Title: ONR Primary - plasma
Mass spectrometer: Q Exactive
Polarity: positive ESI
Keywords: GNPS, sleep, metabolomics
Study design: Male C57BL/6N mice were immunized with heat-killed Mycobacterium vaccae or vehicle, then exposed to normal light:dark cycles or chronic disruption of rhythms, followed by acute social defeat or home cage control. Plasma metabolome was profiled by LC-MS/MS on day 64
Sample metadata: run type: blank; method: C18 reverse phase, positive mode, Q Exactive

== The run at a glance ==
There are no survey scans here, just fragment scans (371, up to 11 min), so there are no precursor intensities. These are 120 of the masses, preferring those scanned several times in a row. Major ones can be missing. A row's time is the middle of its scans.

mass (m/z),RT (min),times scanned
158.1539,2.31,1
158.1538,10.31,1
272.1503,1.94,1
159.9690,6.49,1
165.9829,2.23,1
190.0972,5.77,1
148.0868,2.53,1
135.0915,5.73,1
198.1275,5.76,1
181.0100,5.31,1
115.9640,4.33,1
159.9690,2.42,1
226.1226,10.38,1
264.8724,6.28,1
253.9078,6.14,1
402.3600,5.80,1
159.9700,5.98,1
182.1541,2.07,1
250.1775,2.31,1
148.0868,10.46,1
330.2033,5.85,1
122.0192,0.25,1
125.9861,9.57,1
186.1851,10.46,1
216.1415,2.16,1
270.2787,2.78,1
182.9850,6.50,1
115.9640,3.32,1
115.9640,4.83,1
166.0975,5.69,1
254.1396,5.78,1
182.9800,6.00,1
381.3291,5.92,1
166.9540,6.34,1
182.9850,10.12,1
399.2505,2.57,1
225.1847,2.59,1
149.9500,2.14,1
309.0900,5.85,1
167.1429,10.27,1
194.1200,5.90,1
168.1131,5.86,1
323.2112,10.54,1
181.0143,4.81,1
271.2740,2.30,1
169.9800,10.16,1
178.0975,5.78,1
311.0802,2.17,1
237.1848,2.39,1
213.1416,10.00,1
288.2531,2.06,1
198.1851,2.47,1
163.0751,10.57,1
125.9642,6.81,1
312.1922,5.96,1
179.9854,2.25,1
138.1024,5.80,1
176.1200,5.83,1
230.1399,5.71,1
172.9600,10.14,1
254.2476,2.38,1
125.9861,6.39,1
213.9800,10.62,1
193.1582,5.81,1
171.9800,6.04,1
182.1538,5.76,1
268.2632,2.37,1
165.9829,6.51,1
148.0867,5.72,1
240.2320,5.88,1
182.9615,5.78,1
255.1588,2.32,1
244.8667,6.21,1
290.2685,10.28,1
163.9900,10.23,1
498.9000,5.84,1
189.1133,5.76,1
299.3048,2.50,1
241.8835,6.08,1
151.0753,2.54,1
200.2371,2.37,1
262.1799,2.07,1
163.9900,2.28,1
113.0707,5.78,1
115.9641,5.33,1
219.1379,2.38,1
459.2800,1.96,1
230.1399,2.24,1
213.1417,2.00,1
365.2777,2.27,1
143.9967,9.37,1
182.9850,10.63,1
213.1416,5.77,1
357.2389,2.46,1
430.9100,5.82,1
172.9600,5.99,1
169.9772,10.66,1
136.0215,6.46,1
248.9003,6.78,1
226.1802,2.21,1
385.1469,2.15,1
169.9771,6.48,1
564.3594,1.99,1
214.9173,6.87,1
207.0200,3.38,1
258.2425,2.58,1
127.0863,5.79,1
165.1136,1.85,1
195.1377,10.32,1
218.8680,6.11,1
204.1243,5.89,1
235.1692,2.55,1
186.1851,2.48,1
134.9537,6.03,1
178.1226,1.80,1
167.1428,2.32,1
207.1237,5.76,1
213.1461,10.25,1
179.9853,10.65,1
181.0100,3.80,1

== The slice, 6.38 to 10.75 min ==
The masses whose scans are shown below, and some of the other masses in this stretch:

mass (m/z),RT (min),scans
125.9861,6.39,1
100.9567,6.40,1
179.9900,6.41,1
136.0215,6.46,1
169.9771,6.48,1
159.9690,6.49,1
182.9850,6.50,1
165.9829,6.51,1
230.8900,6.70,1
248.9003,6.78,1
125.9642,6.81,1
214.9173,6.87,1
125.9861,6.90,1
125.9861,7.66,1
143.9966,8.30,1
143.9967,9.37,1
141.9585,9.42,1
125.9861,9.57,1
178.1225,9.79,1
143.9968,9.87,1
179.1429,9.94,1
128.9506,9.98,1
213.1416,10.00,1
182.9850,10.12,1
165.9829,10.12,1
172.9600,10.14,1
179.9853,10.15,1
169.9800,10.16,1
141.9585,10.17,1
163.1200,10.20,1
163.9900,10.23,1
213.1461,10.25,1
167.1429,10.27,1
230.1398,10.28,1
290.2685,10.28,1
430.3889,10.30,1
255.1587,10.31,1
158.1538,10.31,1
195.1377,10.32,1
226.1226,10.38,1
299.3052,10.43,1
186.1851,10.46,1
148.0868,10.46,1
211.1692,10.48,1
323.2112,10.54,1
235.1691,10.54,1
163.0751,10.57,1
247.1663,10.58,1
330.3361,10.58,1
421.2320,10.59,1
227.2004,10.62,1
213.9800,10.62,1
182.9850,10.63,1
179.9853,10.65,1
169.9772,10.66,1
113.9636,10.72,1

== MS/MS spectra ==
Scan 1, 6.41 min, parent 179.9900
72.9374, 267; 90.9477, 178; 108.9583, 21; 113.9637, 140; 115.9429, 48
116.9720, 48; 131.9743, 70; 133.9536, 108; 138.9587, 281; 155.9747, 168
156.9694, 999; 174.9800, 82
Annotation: Reads as inorganic or metal-containing ion.

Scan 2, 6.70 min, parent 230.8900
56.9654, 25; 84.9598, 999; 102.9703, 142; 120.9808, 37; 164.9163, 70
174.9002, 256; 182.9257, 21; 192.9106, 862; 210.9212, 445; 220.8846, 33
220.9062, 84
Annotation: Reads as inorganic or metal-containing ion.

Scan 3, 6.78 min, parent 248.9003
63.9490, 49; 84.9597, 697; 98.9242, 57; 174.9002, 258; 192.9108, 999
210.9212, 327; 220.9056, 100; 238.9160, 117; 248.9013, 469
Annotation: Reads as inorganic or metal-containing ion.

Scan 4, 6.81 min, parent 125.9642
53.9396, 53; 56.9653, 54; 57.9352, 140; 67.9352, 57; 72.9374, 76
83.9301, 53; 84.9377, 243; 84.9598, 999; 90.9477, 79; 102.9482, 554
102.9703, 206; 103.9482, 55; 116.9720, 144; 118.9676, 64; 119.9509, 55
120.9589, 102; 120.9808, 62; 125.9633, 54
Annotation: Reads as inorganic or metal-containing ion.

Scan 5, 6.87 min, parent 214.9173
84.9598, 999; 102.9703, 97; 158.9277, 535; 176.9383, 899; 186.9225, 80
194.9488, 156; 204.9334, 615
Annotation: Reads as inorganic or metal-containing ion.

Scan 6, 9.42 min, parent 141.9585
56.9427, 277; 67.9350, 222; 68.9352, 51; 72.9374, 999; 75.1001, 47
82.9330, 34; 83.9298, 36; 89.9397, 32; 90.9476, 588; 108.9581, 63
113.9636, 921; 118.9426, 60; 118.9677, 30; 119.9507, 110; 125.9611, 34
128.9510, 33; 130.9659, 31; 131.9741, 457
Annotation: Reads as inorganic or metal-containing ion.

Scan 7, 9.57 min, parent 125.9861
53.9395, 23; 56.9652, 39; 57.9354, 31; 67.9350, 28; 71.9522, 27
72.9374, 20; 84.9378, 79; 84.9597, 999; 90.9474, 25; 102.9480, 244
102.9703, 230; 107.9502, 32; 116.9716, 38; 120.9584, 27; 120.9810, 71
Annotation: Reads as inorganic or metal-containing ion.

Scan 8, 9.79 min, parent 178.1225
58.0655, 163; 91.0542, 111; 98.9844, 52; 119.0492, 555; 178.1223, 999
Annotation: The ion is C11H16NO+.
Structure candidates for C11H16NO [M]+, most likely first:
  (3-formylphenyl)methyl-trimethylazanium, C[N+](C)(C)Cc1cccc(C=O)c1, p=0.18
  (2-formylphenyl)methyl-trimethylazanium, C[N+](C)(C)Cc1ccccc1C=O, p=0.18
  trimethyl(phenacyl)azanium, C[N+](C)(C)CC(=O)c1ccccc1, p=0.16
  (4-formylphenyl)methyl-trimethylazanium, C[N+](C)(C)Cc1ccc(C=O)cc1, p=0.04
  something else, p=0.44
Assigned peaks:
  178.1223 precursor
  119.0492 C8H7O+ loss of C3H9N
  91.0542 C7H7+ loss of C4H9NO
  58.0655 C3H8N+

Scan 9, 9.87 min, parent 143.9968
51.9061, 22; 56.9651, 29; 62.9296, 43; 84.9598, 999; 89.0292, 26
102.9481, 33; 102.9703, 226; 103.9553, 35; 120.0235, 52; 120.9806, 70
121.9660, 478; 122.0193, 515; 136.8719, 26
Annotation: Reads as inorganic or metal-containing ion.

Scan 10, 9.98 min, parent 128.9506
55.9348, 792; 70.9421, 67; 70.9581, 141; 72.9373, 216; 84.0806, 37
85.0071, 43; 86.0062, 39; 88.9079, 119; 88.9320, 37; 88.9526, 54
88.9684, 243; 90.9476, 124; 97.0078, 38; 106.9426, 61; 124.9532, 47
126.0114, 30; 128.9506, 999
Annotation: Reads as inorganic or metal-containing ion.

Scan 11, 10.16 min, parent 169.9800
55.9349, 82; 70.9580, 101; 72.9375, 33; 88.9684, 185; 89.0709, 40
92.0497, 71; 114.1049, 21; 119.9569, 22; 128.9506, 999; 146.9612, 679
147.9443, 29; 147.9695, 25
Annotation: Reads as inorganic or metal-containing ion.

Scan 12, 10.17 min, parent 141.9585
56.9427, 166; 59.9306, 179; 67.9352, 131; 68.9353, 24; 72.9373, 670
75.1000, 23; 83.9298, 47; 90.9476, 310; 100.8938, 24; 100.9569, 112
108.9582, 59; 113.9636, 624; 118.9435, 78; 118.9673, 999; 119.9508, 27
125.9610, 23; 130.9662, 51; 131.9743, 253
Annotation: Reads as inorganic or metal-containing ion.

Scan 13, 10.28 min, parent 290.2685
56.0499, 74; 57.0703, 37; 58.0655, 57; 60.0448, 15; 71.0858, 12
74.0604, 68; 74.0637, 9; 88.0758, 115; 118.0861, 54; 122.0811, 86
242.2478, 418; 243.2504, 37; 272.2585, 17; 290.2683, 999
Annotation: C16H36NO3+; most likely C16H35NO3 as [M+H]+. No structure assigned.
Structure candidates for C16H35NO3 [M+H]+, most likely first:
  N,N-bis(2-hydroxyethyl)dodecan-1-amine oxide, CCCCCCCCCCCC[N+]([O-])(CCO)CCO, p=0.49
  something else, p=0.51
Assigned peaks:
  290.2683 precursor
  272.2585 C16H34NO2+ loss of H2O
  242.2478 C15H32NO+ loss of CH4O2
  122.0811 C4H12NO3+
  118.0861 C5H12NO2+
  88.0758 C4H10NO+
  74.0604 C3H8NO+
  58.0655 C3H8N+
  57.0703 C4H9+
  56.0499 C3H6N+

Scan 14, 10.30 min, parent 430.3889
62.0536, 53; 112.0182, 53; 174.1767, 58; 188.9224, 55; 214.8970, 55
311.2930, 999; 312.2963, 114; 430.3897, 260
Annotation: Ion formula probably C25H52NO4+.
Assigned peaks:
  430.3897 precursor
  311.2930 C20H39O2+

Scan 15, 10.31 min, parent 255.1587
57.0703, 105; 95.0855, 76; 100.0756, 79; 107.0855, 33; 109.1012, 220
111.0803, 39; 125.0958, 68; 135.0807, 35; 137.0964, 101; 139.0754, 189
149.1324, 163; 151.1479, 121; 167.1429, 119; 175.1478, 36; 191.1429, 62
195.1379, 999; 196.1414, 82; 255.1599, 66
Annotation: The ion is C14H23O4+.
Assigned peaks:
  255.1599 precursor
  195.1379 C12H19O2+ loss of C2H4O2
  191.1429 C13H19O+ loss of CH2O2 + H2O
  167.1429 C11H19O+ loss of C3H4O3
  151.1479 C11H19+
  149.1324 C11H17+
  139.0754 C8H11O2+
  137.0964 C9H13O+
  125.0958 C8H13O+
  109.1012 C8H13+
  95.0855 C7H11+
  57.0703 C4H9+

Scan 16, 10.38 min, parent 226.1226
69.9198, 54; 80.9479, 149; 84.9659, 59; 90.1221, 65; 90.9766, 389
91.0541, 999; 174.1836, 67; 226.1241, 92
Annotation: The ion is C15H16NO+.
Assigned peaks:
  226.1241 precursor
  91.0541 C7H7+

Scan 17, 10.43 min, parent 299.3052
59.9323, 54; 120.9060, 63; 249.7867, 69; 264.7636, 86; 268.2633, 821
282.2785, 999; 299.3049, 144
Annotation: C18H39N2O+; most likely C18H38N2O as [M+H]+. No structure assigned.
Structure candidates for C18H38N2O [M+H]+, most likely first:
  N-(2-aminoethyl)hexadecanamide, CCCCCCCCCCCCCCCC(=O)NCCN, p=0.11
  something else, p=0.89
Assigned peaks:
  299.3049 precursor
  282.2785 C18H36NO+ loss of NH3
  268.2633 C17H34NO+ loss of CH5N

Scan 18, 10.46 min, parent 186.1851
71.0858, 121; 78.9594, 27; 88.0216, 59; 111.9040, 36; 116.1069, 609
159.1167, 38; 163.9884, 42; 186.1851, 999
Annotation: C11H24NO+; most likely C11H23NO as [M+H]+. No structure assigned.
Structure candidates for C11H23NO [M+H]+, most likely first:
  CCC(C)CNC(=O)C(C)C(C)C (in silico), p=0.12
  N-[(2S)-2-methylbutyl]hexanamide, CCCCCC(=O)NCC(C)CC, p=0.08
  3-methyl-N-(2-methylbutyl)pentanamide, CCC(C)CNC(=O)CC(C)CC, p=0.08
  N-pentylhexanamide, CCCCCNC(=O)CCCCC, p=0.07
  something else, p=0.65
Assigned peaks:
  186.1851 precursor
  116.1069 C6H14NO+ loss of C5H10
  71.0858 C5H11+

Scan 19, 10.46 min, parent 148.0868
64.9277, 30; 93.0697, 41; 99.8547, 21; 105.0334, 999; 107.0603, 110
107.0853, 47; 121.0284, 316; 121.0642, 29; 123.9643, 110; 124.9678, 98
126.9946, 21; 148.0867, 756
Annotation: Ion formula probably C8H10N3+. The call may need more than this one scan.

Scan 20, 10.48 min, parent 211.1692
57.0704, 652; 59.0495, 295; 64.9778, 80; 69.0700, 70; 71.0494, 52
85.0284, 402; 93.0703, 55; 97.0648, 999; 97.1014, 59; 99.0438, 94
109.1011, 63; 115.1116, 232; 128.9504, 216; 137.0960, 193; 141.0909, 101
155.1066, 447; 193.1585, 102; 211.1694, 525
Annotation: The ion is C13H23O2+.
Assigned peaks:
  211.1694 precursor
  193.1585 C13H21O+ loss of H2O
  155.1066 C9H15O2+ loss of C4H8
  141.0909 C8H13O2+ loss of C5H10
  137.0960 C9H13O+ loss of C4H10O
  115.1116 C7H15O+ loss of C6H8O
  109.1011 C8H13+
  99.0438 C5H7O2+
  97.1014 C7H13+
  97.0648 C6H9O+
  93.0703 C7H9+
  85.0284 C4H5O2+
  71.0494 C4H7O+
  69.0700 C5H9+
  59.0495 C3H7O+
  57.0704 C4H9+

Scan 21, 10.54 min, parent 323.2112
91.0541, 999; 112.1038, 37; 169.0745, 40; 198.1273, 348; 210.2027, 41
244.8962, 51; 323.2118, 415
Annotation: C21H27N2O+; most likely C21H26N2O as [M+H]+. No structure assigned.
Structure candidates for C21H26N2O [M+H]+, most likely first:
  CCC(=O)N(c1ccccc1)C1CCN(Cc2ccccc2)CC1, p=0.33
  3-Cyclohexyl-1,1-dibenzylurea, O=C(NC1CCCCC1)N(Cc1ccccc1)Cc1ccccc1, p=0.04
  something else, p=0.63
Assigned peaks:
  323.2118 precursor
  198.1273 C14H16N+
  91.0541 C7H7+

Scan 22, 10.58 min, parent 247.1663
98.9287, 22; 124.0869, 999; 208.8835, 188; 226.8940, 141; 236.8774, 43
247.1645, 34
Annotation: Possibly a dimer of the ion at 124.0869. No formula scored well. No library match.

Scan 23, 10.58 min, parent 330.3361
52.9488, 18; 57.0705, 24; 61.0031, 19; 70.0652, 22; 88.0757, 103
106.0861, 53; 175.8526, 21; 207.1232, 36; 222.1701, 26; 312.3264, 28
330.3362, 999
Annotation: The ion is C20H44NO2+.
Assigned peaks:
  330.3362 precursor
  312.3264 C20H42NO+ loss of H2O
  57.0705 C4H9+

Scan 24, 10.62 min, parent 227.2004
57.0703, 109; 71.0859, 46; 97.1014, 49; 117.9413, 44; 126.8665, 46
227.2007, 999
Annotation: C14H27O2+; most likely C14H26O2 as [M+H]+. No structure assigned.
Assigned peaks:
  227.2007 precursor
  97.1014 C7H13+
  71.0859 C5H11+
  57.0703 C4H9+

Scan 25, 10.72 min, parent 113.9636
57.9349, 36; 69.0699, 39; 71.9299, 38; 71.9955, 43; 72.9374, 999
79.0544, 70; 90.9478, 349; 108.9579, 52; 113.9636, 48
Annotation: Reads as iron adduct ion (FeC2H4NO+).

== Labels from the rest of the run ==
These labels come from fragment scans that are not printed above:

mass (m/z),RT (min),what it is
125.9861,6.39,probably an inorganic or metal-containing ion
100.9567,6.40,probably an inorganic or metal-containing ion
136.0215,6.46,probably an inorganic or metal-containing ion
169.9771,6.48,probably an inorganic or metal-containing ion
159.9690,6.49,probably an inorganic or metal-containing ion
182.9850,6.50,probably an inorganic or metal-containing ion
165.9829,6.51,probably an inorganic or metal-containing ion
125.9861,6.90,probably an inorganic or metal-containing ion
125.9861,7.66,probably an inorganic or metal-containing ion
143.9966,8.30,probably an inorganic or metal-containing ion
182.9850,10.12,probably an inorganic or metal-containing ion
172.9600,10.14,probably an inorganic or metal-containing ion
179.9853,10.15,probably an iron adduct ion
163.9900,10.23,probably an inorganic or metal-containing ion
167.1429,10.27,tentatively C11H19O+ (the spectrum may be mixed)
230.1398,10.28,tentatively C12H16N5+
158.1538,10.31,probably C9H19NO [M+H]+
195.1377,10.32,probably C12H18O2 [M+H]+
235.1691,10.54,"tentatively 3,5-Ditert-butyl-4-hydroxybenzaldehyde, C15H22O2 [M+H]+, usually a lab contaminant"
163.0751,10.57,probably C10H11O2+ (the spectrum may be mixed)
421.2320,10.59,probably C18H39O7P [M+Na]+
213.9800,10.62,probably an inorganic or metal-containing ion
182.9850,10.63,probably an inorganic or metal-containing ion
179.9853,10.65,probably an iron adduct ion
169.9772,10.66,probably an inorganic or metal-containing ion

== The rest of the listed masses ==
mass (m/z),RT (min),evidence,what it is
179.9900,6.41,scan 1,probably an inorganic or metal-containing ion
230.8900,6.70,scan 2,probably an inorganic or metal-containing ion
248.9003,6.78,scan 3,probably an inorganic or metal-containing ion
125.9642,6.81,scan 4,probably an inorganic or metal-containing ion
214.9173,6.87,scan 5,probably an inorganic or metal-containing ion
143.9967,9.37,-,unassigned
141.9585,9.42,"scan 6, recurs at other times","probably an inorganic or metal-containing ion (perhaps background, or a peak's tail)"
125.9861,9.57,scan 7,probably an inorganic or metal-containing ion
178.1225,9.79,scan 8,C11H16NO+
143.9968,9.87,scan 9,probably an inorganic or metal-containing ion
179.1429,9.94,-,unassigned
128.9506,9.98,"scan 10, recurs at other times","probably an inorganic or metal-containing ion (perhaps background, or a peak's tail)"
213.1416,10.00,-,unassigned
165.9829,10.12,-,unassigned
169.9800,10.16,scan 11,probably an inorganic or metal-containing ion
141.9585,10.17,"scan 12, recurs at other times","probably an inorganic or metal-containing ion (perhaps background, or a peak's tail)"
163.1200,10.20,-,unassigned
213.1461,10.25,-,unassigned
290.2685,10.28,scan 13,probably C16H35NO3 [M+H]+
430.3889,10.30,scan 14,tentatively C25H52NO4+
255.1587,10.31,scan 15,C14H23O4+
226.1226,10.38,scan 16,C15H16NO+
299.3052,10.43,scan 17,probably C18H38N2O [M+H]+
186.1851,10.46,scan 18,probably C11H23NO [M+H]+
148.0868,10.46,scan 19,tentatively C8H10N3+
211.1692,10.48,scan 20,C13H23O2+
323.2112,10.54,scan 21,probably C21H26N2O [M+H]+
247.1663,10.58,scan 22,unassigned
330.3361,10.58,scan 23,C20H44NO2+
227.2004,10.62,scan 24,probably C14H26O2 [M+H]+
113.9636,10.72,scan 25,probably an iron adduct ion